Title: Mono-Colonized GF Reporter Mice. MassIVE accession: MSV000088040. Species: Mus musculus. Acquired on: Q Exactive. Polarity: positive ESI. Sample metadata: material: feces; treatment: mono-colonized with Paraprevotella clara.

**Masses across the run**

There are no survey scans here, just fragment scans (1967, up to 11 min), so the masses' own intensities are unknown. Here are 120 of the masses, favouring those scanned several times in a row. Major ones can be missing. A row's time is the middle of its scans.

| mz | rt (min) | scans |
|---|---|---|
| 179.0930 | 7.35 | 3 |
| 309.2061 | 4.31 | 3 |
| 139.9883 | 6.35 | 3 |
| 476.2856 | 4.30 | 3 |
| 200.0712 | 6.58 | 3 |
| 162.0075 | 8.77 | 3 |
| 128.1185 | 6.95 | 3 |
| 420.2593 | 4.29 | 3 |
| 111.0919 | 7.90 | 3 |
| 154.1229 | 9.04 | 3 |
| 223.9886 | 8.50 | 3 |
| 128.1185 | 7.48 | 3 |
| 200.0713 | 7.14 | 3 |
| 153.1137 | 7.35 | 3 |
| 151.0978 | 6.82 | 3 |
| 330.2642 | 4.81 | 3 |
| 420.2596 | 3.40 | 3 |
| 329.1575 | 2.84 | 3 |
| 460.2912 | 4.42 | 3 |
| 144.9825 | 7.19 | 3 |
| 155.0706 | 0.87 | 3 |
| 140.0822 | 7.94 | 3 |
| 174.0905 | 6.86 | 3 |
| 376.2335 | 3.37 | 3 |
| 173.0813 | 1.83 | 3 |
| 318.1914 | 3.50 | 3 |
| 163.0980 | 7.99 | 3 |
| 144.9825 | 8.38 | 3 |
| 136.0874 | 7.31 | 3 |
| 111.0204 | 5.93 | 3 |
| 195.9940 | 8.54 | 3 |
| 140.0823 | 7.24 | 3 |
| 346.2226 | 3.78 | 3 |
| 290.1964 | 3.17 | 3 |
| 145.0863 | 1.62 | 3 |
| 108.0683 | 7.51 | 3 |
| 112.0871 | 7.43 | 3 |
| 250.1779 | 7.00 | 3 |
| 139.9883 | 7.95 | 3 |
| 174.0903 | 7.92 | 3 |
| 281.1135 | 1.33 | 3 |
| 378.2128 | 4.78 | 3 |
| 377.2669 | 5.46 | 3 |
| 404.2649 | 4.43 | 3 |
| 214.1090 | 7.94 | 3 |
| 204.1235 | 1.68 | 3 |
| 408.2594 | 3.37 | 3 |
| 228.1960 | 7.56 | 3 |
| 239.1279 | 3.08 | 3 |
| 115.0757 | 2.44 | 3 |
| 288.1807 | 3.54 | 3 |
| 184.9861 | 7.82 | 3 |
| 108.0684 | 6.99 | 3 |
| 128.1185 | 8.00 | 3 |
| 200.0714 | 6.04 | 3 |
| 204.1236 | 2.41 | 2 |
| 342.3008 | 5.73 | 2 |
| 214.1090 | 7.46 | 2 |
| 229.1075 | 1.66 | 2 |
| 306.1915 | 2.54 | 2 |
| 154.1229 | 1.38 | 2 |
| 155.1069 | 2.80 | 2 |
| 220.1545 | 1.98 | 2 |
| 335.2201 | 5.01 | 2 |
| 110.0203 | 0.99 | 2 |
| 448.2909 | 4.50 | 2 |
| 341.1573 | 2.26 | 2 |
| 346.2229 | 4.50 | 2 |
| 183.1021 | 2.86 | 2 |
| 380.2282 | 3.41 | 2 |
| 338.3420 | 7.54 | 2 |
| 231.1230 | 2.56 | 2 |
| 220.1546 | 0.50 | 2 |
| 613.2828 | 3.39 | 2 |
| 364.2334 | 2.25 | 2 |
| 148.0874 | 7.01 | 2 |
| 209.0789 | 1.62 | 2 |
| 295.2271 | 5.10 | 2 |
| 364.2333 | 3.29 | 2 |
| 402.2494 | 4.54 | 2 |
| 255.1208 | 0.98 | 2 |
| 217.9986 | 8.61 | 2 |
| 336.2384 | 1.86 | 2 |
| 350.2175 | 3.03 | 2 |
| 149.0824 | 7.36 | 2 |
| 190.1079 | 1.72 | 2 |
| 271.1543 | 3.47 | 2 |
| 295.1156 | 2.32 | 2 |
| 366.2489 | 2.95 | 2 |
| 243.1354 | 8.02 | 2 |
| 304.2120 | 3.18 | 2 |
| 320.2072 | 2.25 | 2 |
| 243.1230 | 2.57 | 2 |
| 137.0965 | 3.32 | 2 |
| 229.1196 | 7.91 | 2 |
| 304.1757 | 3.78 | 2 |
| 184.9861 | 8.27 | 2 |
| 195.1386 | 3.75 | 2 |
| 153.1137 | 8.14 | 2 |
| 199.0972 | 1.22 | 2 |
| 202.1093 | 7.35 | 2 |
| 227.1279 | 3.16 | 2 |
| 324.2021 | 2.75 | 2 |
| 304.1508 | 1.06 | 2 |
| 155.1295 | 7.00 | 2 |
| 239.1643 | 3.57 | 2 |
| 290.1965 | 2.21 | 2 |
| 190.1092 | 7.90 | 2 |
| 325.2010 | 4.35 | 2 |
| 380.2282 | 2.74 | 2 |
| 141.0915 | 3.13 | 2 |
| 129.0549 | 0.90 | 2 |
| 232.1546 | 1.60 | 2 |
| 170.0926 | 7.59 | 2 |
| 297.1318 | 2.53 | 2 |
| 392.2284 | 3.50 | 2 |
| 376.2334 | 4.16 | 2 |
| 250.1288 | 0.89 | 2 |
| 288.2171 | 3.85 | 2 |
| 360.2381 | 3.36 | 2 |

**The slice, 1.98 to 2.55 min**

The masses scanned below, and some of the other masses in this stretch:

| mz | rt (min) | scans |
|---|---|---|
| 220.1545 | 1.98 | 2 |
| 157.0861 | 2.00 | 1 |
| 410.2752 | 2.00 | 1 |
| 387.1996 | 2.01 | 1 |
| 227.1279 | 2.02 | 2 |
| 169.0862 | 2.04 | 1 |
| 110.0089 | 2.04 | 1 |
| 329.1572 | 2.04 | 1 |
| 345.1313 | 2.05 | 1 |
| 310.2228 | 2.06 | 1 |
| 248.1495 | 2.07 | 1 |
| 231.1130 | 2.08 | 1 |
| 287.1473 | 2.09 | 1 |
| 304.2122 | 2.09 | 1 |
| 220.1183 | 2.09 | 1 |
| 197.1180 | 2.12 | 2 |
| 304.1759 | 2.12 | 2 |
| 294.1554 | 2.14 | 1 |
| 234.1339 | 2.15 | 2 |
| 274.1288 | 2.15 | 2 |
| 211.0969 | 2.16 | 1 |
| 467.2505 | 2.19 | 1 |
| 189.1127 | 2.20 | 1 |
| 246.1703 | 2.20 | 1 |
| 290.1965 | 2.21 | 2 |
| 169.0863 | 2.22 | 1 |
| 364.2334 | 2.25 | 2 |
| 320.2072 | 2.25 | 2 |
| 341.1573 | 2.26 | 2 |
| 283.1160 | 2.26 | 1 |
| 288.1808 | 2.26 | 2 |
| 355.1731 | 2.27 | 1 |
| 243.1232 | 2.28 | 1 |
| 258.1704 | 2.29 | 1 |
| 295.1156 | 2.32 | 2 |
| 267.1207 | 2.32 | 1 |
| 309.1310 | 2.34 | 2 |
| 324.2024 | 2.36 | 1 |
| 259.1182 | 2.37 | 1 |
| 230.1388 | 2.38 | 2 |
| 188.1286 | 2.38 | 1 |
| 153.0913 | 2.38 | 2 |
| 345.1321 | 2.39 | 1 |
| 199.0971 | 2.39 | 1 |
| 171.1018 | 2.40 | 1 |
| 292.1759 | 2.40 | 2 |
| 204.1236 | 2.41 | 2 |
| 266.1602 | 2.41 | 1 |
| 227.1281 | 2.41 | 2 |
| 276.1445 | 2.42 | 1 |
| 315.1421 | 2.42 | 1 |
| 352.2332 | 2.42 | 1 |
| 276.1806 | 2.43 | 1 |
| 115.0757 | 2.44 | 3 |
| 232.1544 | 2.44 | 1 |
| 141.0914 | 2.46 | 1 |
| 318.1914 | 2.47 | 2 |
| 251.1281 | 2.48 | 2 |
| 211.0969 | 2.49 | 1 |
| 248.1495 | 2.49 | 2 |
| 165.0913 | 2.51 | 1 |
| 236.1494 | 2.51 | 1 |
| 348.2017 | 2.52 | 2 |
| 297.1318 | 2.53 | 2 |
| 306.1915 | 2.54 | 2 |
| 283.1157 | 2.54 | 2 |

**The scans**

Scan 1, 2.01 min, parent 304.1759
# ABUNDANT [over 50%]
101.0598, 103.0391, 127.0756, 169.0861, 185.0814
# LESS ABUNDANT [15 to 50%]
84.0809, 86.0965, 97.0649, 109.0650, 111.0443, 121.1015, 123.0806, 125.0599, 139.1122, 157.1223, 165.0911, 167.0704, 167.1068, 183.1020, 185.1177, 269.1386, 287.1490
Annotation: Composition C14H26NO6+; not identified further.
Peak formulas, by exact mass: m/z 287.1490 C14H23O6+ (loss of NH3) | m/z 269.1386 C14H21O5+ (loss of H2O + NH3) | m/z 185.1177 C10H17O3+ (loss of C4H9NO3) | m/z 185.0814 C9H13O4+ (loss of C5H13NO2) | m/z 183.1020 C10H15O3+ (loss of C4H11NO3) | m/z 169.0861 C9H13O3+ (loss of C5H13NO3) | m/z 167.1068 C10H15O2+ (loss of C4H11NO4) | m/z 167.0704 C9H11O3+ | m/z 165.0911 C10H13O2+ | m/z 157.1223 C9H17O2+ (loss of C5H9NO4) | m/z 139.1122 C9H15O+ (loss of C5H11NO5) | m/z 127.0756 C7H11O2+ (loss of C7H15NO4) | m/z 125.0599 C7H9O2+ (loss of C7H17NO4) | m/z 111.0443 C6H7O2+ (loss of C8H19NO4) | m/z 109.0650 C7H9O+ (loss of C7H17NO5) | m/z 103.0391 C4H7O3+ | m/z 101.0598 C5H9O2+ | m/z 97.0649 C6H9O+

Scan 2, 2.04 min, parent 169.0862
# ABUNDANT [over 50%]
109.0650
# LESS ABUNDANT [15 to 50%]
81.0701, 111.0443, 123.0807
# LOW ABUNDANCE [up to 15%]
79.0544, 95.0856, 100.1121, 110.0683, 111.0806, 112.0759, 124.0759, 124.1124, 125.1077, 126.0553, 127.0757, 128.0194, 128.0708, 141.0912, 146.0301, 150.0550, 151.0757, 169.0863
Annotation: C9H13O3+; most likely C9H12O3 as [M+H]+. No structure assigned.
Peak formulas, by exact mass: m/z 169.0863 precursor | m/z 151.0757 C9H11O2+ (loss of H2O) | m/z 141.0912 C8H13O2+ (loss of CO) | m/z 127.0757 C7H11O2+ (loss of C2H2O) | m/z 111.0806 C7H11O+ (loss of C2H2O2) | m/z 111.0443 C6H7O2+ (loss of C3H6O) | m/z 109.0650 C7H9O+ (loss of C2H4O2) | m/z 95.0856 C7H11+ (loss of C2H2O3) | m/z 81.0701 C6H9+ (loss of C3H4O3) | m/z 79.0544 C6H7+ (loss of C3H6O3)
Candidates for C9H12O3 [M+H]+, with the chance of each: 0.13 3-methyl-2-(3-oxobutyl)-2H-furan-5-one, CC(=O)CCC1OC(=O)C=C1C | 0.05 3,5-dimethyl-5-(2-oxopropyl)furan-2-one, CC(=O)CC1(C)C=C(C)C(=O)O1 | 0.04 CC(=O)CCC1=C(C)COC1=O (in silico) | 0.78 something else

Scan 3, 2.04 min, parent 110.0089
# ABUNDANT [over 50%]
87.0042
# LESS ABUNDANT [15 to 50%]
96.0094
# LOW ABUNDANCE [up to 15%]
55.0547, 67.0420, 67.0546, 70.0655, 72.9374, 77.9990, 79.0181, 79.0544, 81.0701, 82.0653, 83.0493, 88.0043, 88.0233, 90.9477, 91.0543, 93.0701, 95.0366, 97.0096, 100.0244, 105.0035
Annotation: Probably not a sample metabolite as such: magnesium adduct ion, MgC3H4NO2+.

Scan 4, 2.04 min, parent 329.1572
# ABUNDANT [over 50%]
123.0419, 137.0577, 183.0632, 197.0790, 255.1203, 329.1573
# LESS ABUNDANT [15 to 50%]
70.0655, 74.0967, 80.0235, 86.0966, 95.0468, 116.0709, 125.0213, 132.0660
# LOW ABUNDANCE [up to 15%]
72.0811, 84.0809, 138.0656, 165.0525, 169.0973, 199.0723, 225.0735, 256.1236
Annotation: Small ions: 132.0660 C5H10NO3+, 116.0709 C5H10NO2+, 86.0966 C5H12N+, 84.0809 C5H10N+, 74.0967 C4H12N+, 72.0811 C4H10N+, 70.0655 C4H8N+.

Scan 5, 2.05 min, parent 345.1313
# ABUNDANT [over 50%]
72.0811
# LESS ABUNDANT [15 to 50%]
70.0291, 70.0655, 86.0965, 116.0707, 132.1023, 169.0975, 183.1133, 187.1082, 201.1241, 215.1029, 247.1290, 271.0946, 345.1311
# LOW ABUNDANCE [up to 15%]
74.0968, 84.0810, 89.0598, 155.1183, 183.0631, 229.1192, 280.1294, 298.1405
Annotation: Small ions: 169.0975 C8H13N2O2+, 155.1183 C8H15N2O+, 132.1023 C6H14NO2+, 116.0707 C5H10NO2+, 89.0598 C4H9O2+, 86.0965 C5H12N+, 84.0810 C5H10N+, 74.0968 C4H12N+, 72.0811 C4H10N+, 70.0655 C4H8N+, 70.0291 C3H4NO+. Tentative formulas, best first: C15H17N6O4+ 0.34.

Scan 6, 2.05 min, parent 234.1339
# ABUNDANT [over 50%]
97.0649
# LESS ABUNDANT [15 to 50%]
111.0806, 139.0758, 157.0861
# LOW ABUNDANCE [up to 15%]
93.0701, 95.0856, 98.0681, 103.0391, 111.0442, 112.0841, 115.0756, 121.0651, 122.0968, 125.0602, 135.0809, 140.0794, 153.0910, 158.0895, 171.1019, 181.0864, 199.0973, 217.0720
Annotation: Composition C10H20NO5+; not identified further. Class: Lactones.
Peak formulas, by exact mass: m/z 199.0973 C10H15O4+ (loss of H2O + NH3) | m/z 157.0861 C8H13O3+ (loss of C2H7NO2) | m/z 153.0910 C9H13O2+ | m/z 139.0758 C8H11O2+ | m/z 121.0651 C8H9O+ | m/z 115.0756 C6H11O2+ (loss of C4H9NO3) | m/z 111.0806 C7H11O+ (loss of C3H9NO4) | m/z 97.0649 C6H9O+ (loss of C4H11NO4) | m/z 95.0856 C7H11+ (loss of C3H9NO5) | m/z 93.0701 C7H9+

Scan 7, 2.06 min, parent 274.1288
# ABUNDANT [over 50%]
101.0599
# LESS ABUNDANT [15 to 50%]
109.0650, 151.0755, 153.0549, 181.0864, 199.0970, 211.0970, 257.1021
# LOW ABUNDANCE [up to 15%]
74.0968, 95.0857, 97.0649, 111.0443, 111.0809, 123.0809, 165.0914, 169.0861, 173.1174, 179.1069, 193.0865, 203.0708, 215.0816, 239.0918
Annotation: Composition C12H20NO6+; not identified further.
Peak formulas, by exact mass: m/z 257.1021 C12H17O6+ (loss of NH3) | m/z 239.0918 C12H15O5+ (loss of H2O + NH3) | m/z 211.0970 C11H15O4+ (loss of CH5NO2) | m/z 203.0708 C12H11O3+ | m/z 199.0970 C10H15O4+ (loss of C2H5NO2) | m/z 193.0865 C11H13O3+ | m/z 181.0864 C10H13O3+ (loss of C2H7NO3) | m/z 179.1069 C11H15O2+ (loss of CH5NO4) | m/z 173.1174 C9H17O3+ (loss of C3H3NO3) | m/z 169.0861 C9H13O3+ (loss of C3H7NO3) | m/z 165.0914 C10H13O2+ (loss of C2H7NO4) | m/z 153.0549 C8H9O3+ (loss of C4H11NO3) | m/z 151.0755 C9H11O2+ (loss of C3H9NO4) | m/z 111.0809 C7H11O+ (loss of C5H9NO5) | m/z 111.0443 C6H7O2+ (loss of C6H13NO4) | m/z 109.0650 C7H9O+ (loss of C5H11NO5) | m/z 101.0599 C5H9O2+ (loss of C7H11NO4) | m/z 97.0649 C6H9O+ (loss of C6H11NO5) | m/z 95.0857 C7H11+ (loss of C5H9NO6)

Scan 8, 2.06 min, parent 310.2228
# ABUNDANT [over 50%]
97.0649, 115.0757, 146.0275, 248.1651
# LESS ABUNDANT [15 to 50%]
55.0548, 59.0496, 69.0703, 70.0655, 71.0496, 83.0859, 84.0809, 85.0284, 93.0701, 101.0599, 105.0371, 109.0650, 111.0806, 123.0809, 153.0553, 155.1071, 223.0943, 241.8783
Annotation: Ion formula probably C14H32NO6+.
Peak formulas, by exact mass: m/z 155.1071 C9H15O2+ | m/z 153.0553 C8H9O3+ | m/z 115.0757 C6H11O2+ | m/z 111.0806 C7H11O+ | m/z 109.0650 C7H9O+ | m/z 101.0599 C5H9O2+ | m/z 97.0649 C6H9O+ | m/z 93.0701 C7H9+ | m/z 85.0284 C4H5O2+ | m/z 83.0859 C6H11+ | m/z 71.0496 C4H7O+ | m/z 69.0703 C5H9+ | m/z 59.0496 C3H7O+ | m/z 55.0548 C4H7+

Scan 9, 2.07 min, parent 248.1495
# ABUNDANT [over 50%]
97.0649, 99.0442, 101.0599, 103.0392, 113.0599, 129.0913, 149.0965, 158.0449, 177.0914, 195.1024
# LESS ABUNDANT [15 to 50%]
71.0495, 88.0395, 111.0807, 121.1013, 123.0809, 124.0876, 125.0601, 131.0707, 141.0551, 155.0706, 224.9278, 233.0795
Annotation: Composition C11H22NO5+; not identified further.
Peak formulas, by exact mass: m/z 195.1024 C11H15O3+ (loss of 2 H2O + NH3) | m/z 177.0914 C11H13O2+ | m/z 155.0706 C8H11O3+ | m/z 149.0965 C10H13O+ | m/z 131.0707 C6H11O3+ (loss of C5H11NO2) | m/z 129.0913 C7H13O2+ (loss of C4H9NO3) | m/z 125.0601 C7H9O2+ | m/z 113.0599 C6H9O2+ (loss of C5H13NO3) | m/z 111.0807 C7H11O+ (loss of C4H11NO4) | m/z 103.0392 C4H7O3+ (loss of C7H15NO2) | m/z 101.0599 C5H9O2+ (loss of C6H13NO3) | m/z 99.0442 C5H7O2+ (loss of C6H15NO3) | m/z 97.0649 C6H9O+ (loss of C5H13NO4) | m/z 71.0495 C4H7O+ (loss of C7H15NO4)

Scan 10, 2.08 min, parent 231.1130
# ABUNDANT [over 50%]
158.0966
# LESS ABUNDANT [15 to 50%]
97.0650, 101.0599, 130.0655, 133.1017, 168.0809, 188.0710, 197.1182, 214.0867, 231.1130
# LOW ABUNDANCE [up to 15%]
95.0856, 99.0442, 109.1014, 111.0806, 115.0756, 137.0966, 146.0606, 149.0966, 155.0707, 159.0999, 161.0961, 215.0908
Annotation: Likely Tetrahydroharman-3-carboxylic acid, CC1NC(C(=O)O)Cc2c1[nH]c1ccccc21 (C13H14N2O2, [M+H]+). Class: Harmala alkaloids.
Peak formulas, by exact mass: m/z 231.1130 precursor | m/z 214.0867 C13H12NO2+ (loss of NH3) | m/z 188.0710 C11H10NO2+ (loss of C2H5N) | m/z 168.0809 C12H10N+ (loss of CH5NO2) | m/z 161.0961 C11H13O+ (loss of C2H2N2O) | m/z 158.0966 C11H12N+ (loss of C2H3NO2) | m/z 149.0966 C10H13O+ (loss of C3H2N2O) | m/z 146.0606 C9H8NO+ (loss of C4H7NO) | m/z 137.0966 C9H13O+ (loss of C4H2N2O) | m/z 133.1017 C10H13+ (loss of C3H2N2O2) | m/z 130.0655 C9H8N+ indolylmethyl (quinolinium) | m/z 115.0756 C6H11O2+ (loss of C7H4N2) | m/z 111.0806 C7H11O+ (loss of C6H4N2O) | m/z 101.0599 C5H9O2+ (loss of C8H6N2) | m/z 99.0442 C5H7O2+ (loss of C8H8N2) | m/z 97.0650 C6H9O+ (loss of C7H6N2O) | m/z 95.0856 C7H11+ (loss of C6H4N2O2)
Candidates for C13H14N2O2 [M+H]+, with the chance of each: 0.82 Tetrahydroharman-3-carboxylic acid, CC1NC(C(=O)O)Cc2c1[nH]c1ccccc21 | 0.06 CC1c2c([nH]c3ccccc23)CNC1C(=O)O | 0.12 something else

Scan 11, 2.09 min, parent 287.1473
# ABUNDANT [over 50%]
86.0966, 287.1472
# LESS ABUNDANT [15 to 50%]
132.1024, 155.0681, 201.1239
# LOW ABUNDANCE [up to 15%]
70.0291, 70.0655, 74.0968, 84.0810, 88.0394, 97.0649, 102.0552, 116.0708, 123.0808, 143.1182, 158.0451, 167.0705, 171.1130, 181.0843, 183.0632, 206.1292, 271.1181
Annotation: Small ions: 143.1182 C7H15N2O+, 132.1024 C6H14NO2+, 116.0708 C5H10NO2+, 102.0552 C4H8NO2+, 97.0649 C6H9O+, 88.0394 C3H6NO2+, 86.0966 C5H12N+, 84.0810 C5H10N+, 74.0968 C4H12N+, 70.0655 C4H8N+, 70.0291 C3H4NO+. Tentative formulas, best first: C10H19N6O4+ 0.09.

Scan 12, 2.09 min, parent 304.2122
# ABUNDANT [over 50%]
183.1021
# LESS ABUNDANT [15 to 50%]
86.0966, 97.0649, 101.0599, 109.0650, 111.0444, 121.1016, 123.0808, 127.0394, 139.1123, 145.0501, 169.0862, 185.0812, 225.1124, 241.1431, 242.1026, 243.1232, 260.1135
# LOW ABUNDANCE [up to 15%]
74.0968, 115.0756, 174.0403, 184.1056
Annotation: Ion formula probably C15H30NO5+. This ion alone may not settle the call.
Peak formulas, by exact mass: m/z 241.1431 C13H21O4+ | m/z 145.0501 C6H9O4+ (loss of C9H21NO) | m/z 139.1123 C9H15O+ (loss of C6H15NO4) | m/z 127.0394 C6H7O3+ | m/z 115.0756 C6H11O2+ (loss of C9H19NO3) | m/z 111.0444 C6H7O2+ | m/z 109.0650 C7H9O+ | m/z 101.0599 C5H9O2+ | m/z 97.0649 C6H9O+ | m/z 86.0966 C5H12N+ | m/z 74.0968 C4H12N+

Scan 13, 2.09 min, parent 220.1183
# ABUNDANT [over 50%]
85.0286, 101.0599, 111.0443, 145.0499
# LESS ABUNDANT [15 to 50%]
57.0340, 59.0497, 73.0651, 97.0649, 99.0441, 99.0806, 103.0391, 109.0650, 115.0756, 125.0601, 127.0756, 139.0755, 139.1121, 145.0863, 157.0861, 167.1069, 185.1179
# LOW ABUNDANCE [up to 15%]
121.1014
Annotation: C9H18NO5+; most likely C9H14O5 as [M+NH4]+. No structure assigned.
Peak formulas, by exact mass: m/z 157.0861 C8H13O3+ (loss of CH5NO2) | m/z 145.0863 C7H13O3+ (loss of C2H5NO2) | m/z 145.0499 C6H9O4+ (loss of C3H9NO) | m/z 139.0755 C8H11O2+ | m/z 127.0756 C7H11O2+ (loss of C2H7NO3) | m/z 125.0601 C7H9O2+ | m/z 115.0756 C6H11O2+ (loss of C3H7NO3) | m/z 111.0443 C6H7O2+ | m/z 109.0650 C7H9O+ | m/z 103.0391 C4H7O3+ (loss of C5H11NO2) | m/z 101.0599 C5H9O2+ (loss of C4H9NO3) | m/z 99.0806 C6H11O+ (loss of C3H7NO4) | m/z 99.0441 C5H7O2+ (loss of C4H11NO3) | m/z 97.0649 C6H9O+ (loss of C3H9NO4) | m/z 85.0286 C4H5O2+ (loss of C5H13NO3) | m/z 73.0651 C4H9O+ (loss of C5H9NO4) | m/z 59.0497 C3H7O+ (loss of C6H11NO4) | m/z 57.0340 C3H5O+ (loss of C6H13NO4)

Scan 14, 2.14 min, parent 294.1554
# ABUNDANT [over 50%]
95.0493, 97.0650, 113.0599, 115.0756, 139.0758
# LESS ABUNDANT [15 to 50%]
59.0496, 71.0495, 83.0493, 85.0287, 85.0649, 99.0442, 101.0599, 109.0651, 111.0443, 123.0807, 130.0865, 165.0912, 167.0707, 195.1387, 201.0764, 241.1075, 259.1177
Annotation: C12H24NO7+; most likely C12H20O7 as [M+NH4]+. No structure assigned.
Peak formulas, by exact mass: m/z 259.1177 C12H19O6+ (loss of H2O + NH3) | m/z 241.1075 C12H17O5+ (loss of 2 H2O + NH3) | m/z 201.0764 C9H13O5+ | m/z 167.0707 C9H11O3+ | m/z 165.0912 C10H13O2+ | m/z 139.0758 C8H11O2+ | m/z 115.0756 C6H11O2+ (loss of C6H13NO5) | m/z 113.0599 C6H9O2+ (loss of C6H15NO5) | m/z 111.0443 C6H7O2+ | m/z 109.0651 C7H9O+ | m/z 101.0599 C5H9O2+ (loss of C7H15NO5) | m/z 99.0442 C5H7O2+ (loss of C7H17NO5) | m/z 97.0650 C6H9O+ (loss of C6H15NO6) | m/z 95.0493 C6H7O+ | m/z 85.0649 C5H9O+ | m/z 85.0287 C4H5O2+ | m/z 83.0493 C5H7O+ | m/z 71.0495 C4H7O+ | m/z 59.0496 C3H7O+

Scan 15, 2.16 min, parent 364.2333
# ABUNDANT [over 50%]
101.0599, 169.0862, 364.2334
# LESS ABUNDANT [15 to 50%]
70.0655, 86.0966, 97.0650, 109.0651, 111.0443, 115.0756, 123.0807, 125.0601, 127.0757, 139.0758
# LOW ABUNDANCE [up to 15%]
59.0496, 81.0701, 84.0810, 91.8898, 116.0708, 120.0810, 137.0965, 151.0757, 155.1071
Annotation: C17H34NO7+; most likely C17H30O7 as [M+NH4]+. No structure assigned.
Peak formulas, by exact mass: m/z 364.2334 precursor | m/z 169.0862 C9H13O3+ | m/z 155.1071 C9H15O2+ | m/z 151.0757 C9H11O2+ | m/z 139.0758 C8H11O2+ | m/z 137.0965 C9H13O+ | m/z 127.0757 C7H11O2+ | m/z 125.0601 C7H9O2+ | m/z 115.0756 C6H11O2+ | m/z 111.0443 C6H7O2+ | m/z 109.0651 C7H9O+ | m/z 101.0599 C5H9O2+ | m/z 97.0650 C6H9O+ | m/z 81.0701 C6H9+ | m/z 59.0496 C3H7O+

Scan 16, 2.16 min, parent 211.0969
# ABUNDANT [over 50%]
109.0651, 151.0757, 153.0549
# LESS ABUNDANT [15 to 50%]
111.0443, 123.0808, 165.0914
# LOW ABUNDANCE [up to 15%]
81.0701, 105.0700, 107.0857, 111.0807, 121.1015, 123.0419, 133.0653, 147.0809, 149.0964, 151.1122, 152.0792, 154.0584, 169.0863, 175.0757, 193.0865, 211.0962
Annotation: Composition C11H15O4+; not identified further.
Peak formulas, by exact mass: m/z 211.0962 precursor | m/z 193.0865 C11H13O3+ (loss of H2O) | m/z 175.0757 C11H11O2+ (loss of 2 H2O) | m/z 169.0863 C9H13O3+ (loss of C2H2O) | m/z 165.0914 C10H13O2+ (loss of CH2O2) | m/z 153.0549 C8H9O3+ (loss of C3H6O) | m/z 151.0757 C9H11O2+ (loss of C2H4O2) | m/z 149.0964 C10H13O+ (loss of CH2O3) | m/z 147.0809 C10H11O+ (loss of CH2O2 + H2O) | m/z 133.0653 C9H9O+ (loss of C2H6O3) | m/z 111.0807 C7H11O+ (loss of C4H4O3) | m/z 111.0443 C6H7O2+ (loss of C5H8O2) | m/z 109.0651 C7H9O+ (loss of C4H6O3) | m/z 107.0857 C8H11+ (loss of C3H4O4) | m/z 105.0700 C8H9+ (loss of C3H6O4) | m/z 81.0701 C6H9+ (loss of C5H6O4)

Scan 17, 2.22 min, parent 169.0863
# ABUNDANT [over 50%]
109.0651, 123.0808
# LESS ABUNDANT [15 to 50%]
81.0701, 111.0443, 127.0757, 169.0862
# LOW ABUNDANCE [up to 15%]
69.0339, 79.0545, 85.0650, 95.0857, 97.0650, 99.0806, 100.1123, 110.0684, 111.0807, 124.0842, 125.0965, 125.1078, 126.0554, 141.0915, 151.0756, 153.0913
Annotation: Composition C9H13O3+; not identified further.
Peak formulas, by exact mass: m/z 169.0862 precursor | m/z 151.0756 C9H11O2+ (loss of H2O) | m/z 141.0915 C8H13O2+ (loss of CO) | m/z 127.0757 C7H11O2+ (loss of C2H2O) | m/z 111.0807 C7H11O+ (loss of C2H2O2) | m/z 111.0443 C6H7O2+ (loss of C3H6O) | m/z 109.0651 C7H9O+ (loss of C2H4O2) | m/z 99.0806 C6H11O+ (loss of C3H2O2) | m/z 81.0701 C6H9+ (loss of C3H4O3) | m/z 79.0545 C6H7+ (loss of C3H6O3) | m/z 69.0339 C4H5O+ (loss of C5H8O2)

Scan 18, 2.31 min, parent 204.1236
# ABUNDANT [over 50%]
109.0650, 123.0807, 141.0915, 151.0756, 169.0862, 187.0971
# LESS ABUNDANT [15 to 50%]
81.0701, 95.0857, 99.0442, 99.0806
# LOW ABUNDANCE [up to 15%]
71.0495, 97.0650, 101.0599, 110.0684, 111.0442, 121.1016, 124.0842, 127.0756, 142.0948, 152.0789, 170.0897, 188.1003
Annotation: Composition C9H18NO4+; not identified further.
Peak formulas, by exact mass: m/z 187.0971 C9H15O4+ (loss of NH3) | m/z 169.0862 C9H13O3+ (loss of H2O + NH3) | m/z 151.0756 C9H11O2+ (loss of 2 H2O + NH3) | m/z 141.0915 C8H13O2+ (loss of CH5NO2) | m/z 127.0756 C7H11O2+ (loss of C2H7NO2) | m/z 111.0442 C6H7O2+ | m/z 109.0650 C7H9O+ | m/z 101.0599 C5H9O2+ (loss of C4H9NO2) | m/z 99.0806 C6H11O+ (loss of C3H7NO3) | m/z 99.0442 C5H7O2+ (loss of C4H11NO2) | m/z 97.0650 C6H9O+ (loss of C3H9NO3) | m/z 95.0857 C7H11+ (loss of C2H7NO4) | m/z 81.0701 C6H9+ (loss of C3H9NO4) | m/z 71.0495 C4H7O+ (loss of C5H11NO3)

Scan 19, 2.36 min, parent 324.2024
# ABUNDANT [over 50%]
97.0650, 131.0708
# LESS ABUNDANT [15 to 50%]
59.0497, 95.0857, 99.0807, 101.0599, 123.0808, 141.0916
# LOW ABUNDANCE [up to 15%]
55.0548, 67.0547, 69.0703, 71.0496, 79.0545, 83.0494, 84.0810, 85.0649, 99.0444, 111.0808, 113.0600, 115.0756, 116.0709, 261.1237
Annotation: C14H30NO7+; most likely C14H26O7 as [M+NH4]+. No structure assigned.
Peak formulas, by exact mass: m/z 141.0916 C8H13O2+ | m/z 131.0708 C6H11O3+ (loss of C8H19NO4) | m/z 115.0756 C6H11O2+ | m/z 113.0600 C6H9O2+ | m/z 111.0808 C7H11O+ | m/z 101.0599 C5H9O2+ | m/z 99.0807 C6H11O+ | m/z 99.0444 C5H7O2+ | m/z 97.0650 C6H9O+ | m/z 95.0857 C7H11+ | m/z 85.0649 C5H9O+ | m/z 83.0494 C5H7O+ | m/z 79.0545 C6H7+ | m/z 71.0496 C4H7O+ | m/z 69.0703 C5H9+ | m/z 67.0547 C5H7+ | m/z 59.0497 C3H7O+ | m/z 55.0548 C4H7+

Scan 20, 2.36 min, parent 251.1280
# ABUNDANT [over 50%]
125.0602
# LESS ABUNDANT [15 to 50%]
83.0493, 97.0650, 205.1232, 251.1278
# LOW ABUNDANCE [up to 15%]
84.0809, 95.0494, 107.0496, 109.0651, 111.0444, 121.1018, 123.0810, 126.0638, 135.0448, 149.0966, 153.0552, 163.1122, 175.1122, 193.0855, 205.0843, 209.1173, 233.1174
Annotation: C14H19O4+; most likely C14H18O4 as [M+H]+. No structure assigned.
Peak formulas, by exact mass: m/z 251.1278 precursor | m/z 233.1174 C14H17O3+ (loss of H2O) | m/z 209.1173 C12H17O3+ (loss of C2H2O) | m/z 205.1232 C13H17O2+ (loss of CH2O2) | m/z 193.0855 C11H13O3+ (loss of C3H6O) | m/z 175.1122 C12H15O+ (loss of C2H4O3) | m/z 163.1122 C11H15O+ (loss of C3H4O3) | m/z 153.0552 C8H9O3+ (loss of C6H10O) | m/z 149.0966 C10H13O+ (loss of C4H6O3) | m/z 135.0448 C8H7O2+ (loss of C6H12O2) | m/z 125.0602 C7H9O2+ (loss of C7H10O2) | m/z 111.0444 C6H7O2+ (loss of C8H12O2) | m/z 109.0651 C7H9O+ (loss of C7H10O3) | m/z 107.0496 C7H7O+ (loss of C7H12O3) | m/z 97.0650 C6H9O+ (loss of C8H10O3) | m/z 95.0494 C6H7O+ (loss of C8H12O3) | m/z 83.0493 C5H7O+ (loss of C9H12O3)

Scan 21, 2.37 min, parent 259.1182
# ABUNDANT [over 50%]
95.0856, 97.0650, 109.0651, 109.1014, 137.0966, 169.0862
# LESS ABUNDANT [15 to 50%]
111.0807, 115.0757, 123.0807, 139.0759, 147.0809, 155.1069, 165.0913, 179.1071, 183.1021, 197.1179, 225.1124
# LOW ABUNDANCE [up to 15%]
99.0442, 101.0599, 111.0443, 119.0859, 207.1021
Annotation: Ion formula probably C12H19O6+.
Peak formulas, by exact mass: m/z 197.1179 C11H17O3+ (loss of CH2O3) | m/z 183.1021 C10H15O3+ (loss of C2H4O3) | m/z 179.1071 C11H15O2+ (loss of CH4O4) | m/z 169.0862 C9H13O3+ (loss of C3H6O3) | m/z 165.0913 C10H13O2+ (loss of C2H6O4) | m/z 155.1069 C9H15O2+ (loss of C3H4O4) | m/z 147.0809 C10H11O+ | m/z 139.0759 C8H11O2+ (loss of C4H8O4) | m/z 137.0966 C9H13O+ (loss of C3H6O5) | m/z 119.0859 C9H11+ (loss of C3H8O6) | m/z 115.0757 C6H11O2+ (loss of C6H8O4) | m/z 111.0807 C7H11O+ (loss of C5H8O5) | m/z 111.0443 C6H7O2+ (loss of C6H12O4) | m/z 109.1014 C8H13+ (loss of C4H6O6) | m/z 109.0651 C7H9O+ (loss of C5H10O5) | m/z 101.0599 C5H9O2+ (loss of C7H10O4) | m/z 99.0442 C5H7O2+ (loss of C7H12O4) | m/z 97.0650 C6H9O+ (loss of C6H10O5) | m/z 95.0856 C7H11+ (loss of C5H8O6)

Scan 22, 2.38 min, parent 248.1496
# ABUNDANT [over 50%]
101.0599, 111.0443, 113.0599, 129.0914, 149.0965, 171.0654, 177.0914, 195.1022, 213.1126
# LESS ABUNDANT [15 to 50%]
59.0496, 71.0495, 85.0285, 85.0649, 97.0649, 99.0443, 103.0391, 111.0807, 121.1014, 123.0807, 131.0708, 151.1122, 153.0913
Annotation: C11H22NO5+; most likely C11H18O5 as [M+NH4]+. No structure assigned.
Peak formulas, by exact mass: m/z 213.1126 C11H17O4+ (loss of H2O + NH3) | m/z 195.1022 C11H15O3+ (loss of 2 H2O + NH3) | m/z 177.0914 C11H13O2+ | m/z 171.0654 C8H11O4+ | m/z 153.0913 C9H13O2+ | m/z 151.1122 C10H15O+ | m/z 149.0965 C10H13O+ | m/z 131.0708 C6H11O3+ (loss of C5H11NO2) | m/z 129.0914 C7H13O2+ (loss of C4H9NO3) | m/z 113.0599 C6H9O2+ (loss of C5H13NO3) | m/z 111.0807 C7H11O+ (loss of C4H11NO4) | m/z 111.0443 C6H7O2+ | m/z 103.0391 C4H7O3+ (loss of C7H15NO2) | m/z 101.0599 C5H9O2+ (loss of C6H13NO3) | m/z 99.0443 C5H7O2+ (loss of C6H15NO3) | m/z 97.0649 C6H9O+ (loss of C5H13NO4) | m/z 85.0649 C5H9O+ (loss of C6H13NO4) | m/z 85.0285 C4H5O2+ (loss of C7H17NO3) | m/z 71.0495 C4H7O+ (loss of C7H15NO4) | m/z 59.0496 C3H7O+ (loss of C8H15NO4)

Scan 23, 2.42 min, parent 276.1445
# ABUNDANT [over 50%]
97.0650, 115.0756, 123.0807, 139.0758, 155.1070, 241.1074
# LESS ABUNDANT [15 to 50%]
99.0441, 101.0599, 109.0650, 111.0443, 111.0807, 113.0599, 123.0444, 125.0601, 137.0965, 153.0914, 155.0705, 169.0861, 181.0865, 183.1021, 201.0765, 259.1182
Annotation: Composition C12H22NO6+; not identified further.
Peak formulas, by exact mass: m/z 259.1182 C12H19O6+ (loss of NH3) | m/z 241.1074 C12H17O5+ (loss of H2O + NH3) | m/z 201.0765 C9H13O5+ (loss of C3H9NO) | m/z 183.1021 C10H15O3+ (loss of C2H7NO3) | m/z 181.0865 C10H13O3+ | m/z 169.0861 C9H13O3+ (loss of C3H9NO3) | m/z 155.1070 C9H15O2+ (loss of C3H7NO4) | m/z 155.0705 C8H11O3+ (loss of C4H11NO3) | m/z 153.0914 C9H13O2+ (loss of C3H9NO4) | m/z 139.0758 C8H11O2+ (loss of C4H11NO4) | m/z 137.0965 C9H13O+ (loss of C3H9NO5) | m/z 125.0601 C7H9O2+ (loss of C5H13NO4) | m/z 123.0444 C7H7O2+ | m/z 115.0756 C6H11O2+ (loss of C6H11NO4) | m/z 113.0599 C6H9O2+ (loss of C6H13NO4) | m/z 111.0807 C7H11O+ (loss of C5H11NO5) | m/z 111.0443 C6H7O2+ (loss of C6H15NO4) | m/z 109.0650 C7H9O+ (loss of C5H13NO5) | m/z 101.0599 C5H9O2+ (loss of C7H13NO4) | m/z 99.0441 C5H7O2+ (loss of C7H15NO4) | m/z 97.0650 C6H9O+ (loss of C6H13NO5)

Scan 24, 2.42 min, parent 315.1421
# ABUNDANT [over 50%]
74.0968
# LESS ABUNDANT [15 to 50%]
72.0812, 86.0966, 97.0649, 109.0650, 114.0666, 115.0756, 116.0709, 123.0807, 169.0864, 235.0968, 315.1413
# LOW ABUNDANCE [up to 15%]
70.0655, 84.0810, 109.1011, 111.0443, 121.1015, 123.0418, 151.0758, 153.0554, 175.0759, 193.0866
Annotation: Small ions: 116.0709 C5H10NO2+, 115.0756 C6H11O2+, 111.0443 C6H7O2+, 109.1011 C8H13+, 109.0650 C7H9O+, 97.0649 C6H9O+, 86.0966 C5H12N+, 84.0810 C5H10N+, 74.0968 C4H12N+, 72.0812 C4H10N+, 70.0655 C4H8N+.

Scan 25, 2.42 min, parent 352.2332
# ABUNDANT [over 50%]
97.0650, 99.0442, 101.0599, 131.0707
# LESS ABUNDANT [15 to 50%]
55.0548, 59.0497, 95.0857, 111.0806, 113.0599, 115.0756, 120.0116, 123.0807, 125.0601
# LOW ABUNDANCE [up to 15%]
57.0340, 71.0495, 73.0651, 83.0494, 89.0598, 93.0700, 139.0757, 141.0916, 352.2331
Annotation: C16H34NO7+; most likely C16H30O7 as [M+NH4]+. No structure assigned.
Peak formulas, by exact mass: m/z 352.2331 precursor | m/z 141.0916 C8H13O2+ | m/z 139.0757 C8H11O2+ | m/z 131.0707 C6H11O3+ | m/z 125.0601 C7H9O2+ | m/z 115.0756 C6H11O2+ | m/z 113.0599 C6H9O2+ | m/z 111.0806 C7H11O+ | m/z 101.0599 C5H9O2+ | m/z 99.0442 C5H7O2+ | m/z 97.0650 C6H9O+ | m/z 95.0857 C7H11+ | m/z 93.0700 C7H9+ | m/z 89.0598 C4H9O2+ | m/z 83.0494 C5H7O+ | m/z 73.0651 C4H9O+ | m/z 71.0495 C4H7O+ | m/z 59.0497 C3H7O+ | m/z 57.0340 C3H5O+ | m/z 55.0548 C4H7+

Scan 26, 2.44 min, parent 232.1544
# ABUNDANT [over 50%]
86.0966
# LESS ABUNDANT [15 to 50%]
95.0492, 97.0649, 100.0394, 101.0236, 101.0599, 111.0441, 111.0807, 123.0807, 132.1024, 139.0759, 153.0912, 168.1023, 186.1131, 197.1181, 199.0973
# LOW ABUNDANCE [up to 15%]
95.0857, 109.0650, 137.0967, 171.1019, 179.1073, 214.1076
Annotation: Ion formula probably C11H22NO4+.
Peak formulas, by exact mass: m/z 197.1181 C11H17O3+ (loss of H2O + NH3) | m/z 186.1131 C9H16NO3+ (loss of C2H6O) | m/z 179.1073 C11H15O2+ (loss of 2 H2O + NH3) | m/z 171.1019 C9H15O3+ (loss of C2H7NO) | m/z 168.1023 C9H14NO2+ | m/z 153.0912 C9H13O2+ | m/z 139.0759 C8H11O2+ | m/z 137.0967 C9H13O+ | m/z 132.1024 C6H14NO2+ (loss of C5H8O2) | m/z 111.0807 C7H11O+ (loss of C4H11NO3) | m/z 111.0441 C6H7O2+ | m/z 109.0650 C7H9O+ | m/z 101.0599 C5H9O2+ (loss of C6H13NO2) | m/z 101.0236 C4H5O3+ (loss of C7H17NO) | m/z 100.0394 C4H6NO2+ (loss of C7H16O2) | m/z 97.0649 C6H9O+ (loss of C5H13NO3) | m/z 95.0857 C7H11+ (loss of C4H11NO4) | m/z 95.0492 C6H7O+ | m/z 86.0966 C5H12N+ (loss of C6H10O4)

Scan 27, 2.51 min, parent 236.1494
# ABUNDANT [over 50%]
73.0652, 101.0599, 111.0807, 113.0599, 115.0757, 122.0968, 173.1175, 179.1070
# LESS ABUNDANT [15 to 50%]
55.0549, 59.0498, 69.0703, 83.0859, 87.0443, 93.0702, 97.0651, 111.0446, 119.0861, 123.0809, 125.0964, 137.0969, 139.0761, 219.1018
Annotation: Ion formula probably C10H22NO5+.
Peak formulas, by exact mass: m/z 173.1175 C9H17O3+ (loss of CH5NO2) | m/z 139.0761 C8H11O2+ | m/z 137.0969 C9H13O+ | m/z 125.0964 C8H13O+ | m/z 122.0968 C8H12N+ | m/z 119.0861 C9H11+ | m/z 115.0757 C6H11O2+ (loss of C4H11NO3) | m/z 113.0599 C6H9O2+ | m/z 111.0807 C7H11O+ | m/z 111.0446 C6H7O2+ | m/z 101.0599 C5H9O2+ (loss of C5H13NO3) | m/z 97.0651 C6H9O+ | m/z 93.0702 C7H9+ | m/z 87.0443 C4H7O2+ (loss of C6H15NO3) | m/z 83.0859 C6H11+ (loss of C4H11NO5) | m/z 73.0652 C4H9O+ (loss of C6H13NO4) | m/z 69.0703 C5H9+ (loss of C5H13NO5) | m/z 59.0498 C3H7O+ (loss of C7H15NO4) | m/z 55.0549 C4H7+ (loss of C6H15NO5)

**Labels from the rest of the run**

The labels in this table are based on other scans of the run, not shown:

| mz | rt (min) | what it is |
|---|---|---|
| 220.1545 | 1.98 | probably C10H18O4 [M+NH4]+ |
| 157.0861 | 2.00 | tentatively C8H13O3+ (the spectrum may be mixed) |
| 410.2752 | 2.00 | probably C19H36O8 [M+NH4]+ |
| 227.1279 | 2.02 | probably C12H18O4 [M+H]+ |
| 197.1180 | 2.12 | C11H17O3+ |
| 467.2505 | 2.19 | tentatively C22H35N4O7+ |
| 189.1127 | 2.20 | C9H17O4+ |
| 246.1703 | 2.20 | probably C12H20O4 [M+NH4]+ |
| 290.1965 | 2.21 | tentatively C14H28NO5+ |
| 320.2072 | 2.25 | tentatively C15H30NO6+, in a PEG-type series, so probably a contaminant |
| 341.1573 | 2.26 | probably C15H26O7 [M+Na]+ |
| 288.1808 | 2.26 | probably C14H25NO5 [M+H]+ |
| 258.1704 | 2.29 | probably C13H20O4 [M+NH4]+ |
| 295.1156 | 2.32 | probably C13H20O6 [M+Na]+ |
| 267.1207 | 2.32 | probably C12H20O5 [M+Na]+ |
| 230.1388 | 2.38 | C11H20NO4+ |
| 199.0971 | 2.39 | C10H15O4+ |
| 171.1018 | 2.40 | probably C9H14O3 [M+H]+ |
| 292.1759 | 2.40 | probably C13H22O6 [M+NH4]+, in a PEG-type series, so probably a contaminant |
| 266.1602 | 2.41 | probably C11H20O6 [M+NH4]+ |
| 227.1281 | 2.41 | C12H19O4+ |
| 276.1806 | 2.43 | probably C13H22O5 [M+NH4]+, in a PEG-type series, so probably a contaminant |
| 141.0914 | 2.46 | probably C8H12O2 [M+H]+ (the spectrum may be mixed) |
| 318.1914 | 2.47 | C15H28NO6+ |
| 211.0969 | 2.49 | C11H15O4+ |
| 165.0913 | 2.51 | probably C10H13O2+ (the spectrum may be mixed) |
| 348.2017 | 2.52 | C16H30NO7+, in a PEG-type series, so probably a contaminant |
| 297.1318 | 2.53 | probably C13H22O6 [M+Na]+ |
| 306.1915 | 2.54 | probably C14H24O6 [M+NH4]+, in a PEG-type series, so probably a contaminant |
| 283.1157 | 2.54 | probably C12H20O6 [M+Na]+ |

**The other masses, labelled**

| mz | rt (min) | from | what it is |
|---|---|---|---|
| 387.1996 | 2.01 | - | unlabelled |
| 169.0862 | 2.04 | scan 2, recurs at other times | probably C9H12O3 [M+H]+ (perhaps background, or a peak's tail) |
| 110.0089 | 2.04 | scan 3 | probably a magnesium adduct ion |
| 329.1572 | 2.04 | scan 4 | unlabelled |
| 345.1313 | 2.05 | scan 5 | unlabelled |
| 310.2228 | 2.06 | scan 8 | tentatively C14H32NO6+ |
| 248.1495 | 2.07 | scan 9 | C11H22NO5+, in a PEG-type series, so probably a contaminant |
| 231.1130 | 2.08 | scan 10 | likely Tetrahydroharman-3-carboxylic acid, C13H14N2O2 [M+H]+ |
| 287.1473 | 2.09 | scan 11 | unlabelled |
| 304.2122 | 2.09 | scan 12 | tentatively C15H30NO5+ |
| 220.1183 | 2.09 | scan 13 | probably C9H14O5 [M+NH4]+ |
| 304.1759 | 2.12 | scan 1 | C14H26NO6+ |
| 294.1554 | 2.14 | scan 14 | probably C12H20O7 [M+NH4]+ |
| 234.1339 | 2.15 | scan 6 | C10H20NO5+ |
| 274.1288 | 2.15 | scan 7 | C12H20NO6+ |
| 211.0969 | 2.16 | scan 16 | C11H15O4+ |
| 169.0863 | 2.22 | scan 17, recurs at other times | C9H13O3+ (perhaps background, or a peak's tail) |
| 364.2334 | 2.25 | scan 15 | probably C17H30O7 [M+NH4]+, in a PEG-type series, so probably a contaminant |
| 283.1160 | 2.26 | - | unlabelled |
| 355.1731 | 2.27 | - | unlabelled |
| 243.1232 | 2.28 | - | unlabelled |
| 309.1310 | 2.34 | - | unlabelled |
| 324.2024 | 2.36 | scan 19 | probably C14H26O7 [M+NH4]+ |
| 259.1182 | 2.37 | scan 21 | tentatively C12H19O6+ |
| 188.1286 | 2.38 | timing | probably [M+NH4]+ of the molecule that gives 171.1018 (C9H14O3) |
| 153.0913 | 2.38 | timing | probably [M+H-H2O]+ of the molecule that gives 171.1018 (C9H14O3) |
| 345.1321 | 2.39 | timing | probably [M+K]+ of the molecule that gives 324.2024 (C14H26O7) |
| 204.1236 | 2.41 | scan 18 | C9H18NO4+, in a PEG-type series, so probably a contaminant |
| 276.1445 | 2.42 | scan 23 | C12H22NO6+ |
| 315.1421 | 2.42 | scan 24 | unlabelled |
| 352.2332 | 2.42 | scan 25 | probably C16H30O7 [M+NH4]+ |
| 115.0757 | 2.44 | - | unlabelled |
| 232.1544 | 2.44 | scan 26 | tentatively C11H22NO4+, in a PEG-type series, so probably a contaminant |
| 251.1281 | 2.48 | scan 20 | probably C14H18O4 [M+H]+ |
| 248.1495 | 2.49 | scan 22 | probably C11H18O5 [M+NH4]+, in a PEG-type series, so probably a contaminant |
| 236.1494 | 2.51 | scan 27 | tentatively C10H22NO5+ |

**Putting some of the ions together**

- At 2.36 min, 2 masses probably come from one molecule, C14H26O7: 324.2024 [M+NH4]+ and 345.1321 [M+K]+.
- At 2.40 min, 3 masses probably come from one molecule, C9H14O3: 171.1018 [M+H]+, 188.1286 [M+NH4]+ and 153.0913 [M+H-H2O]+.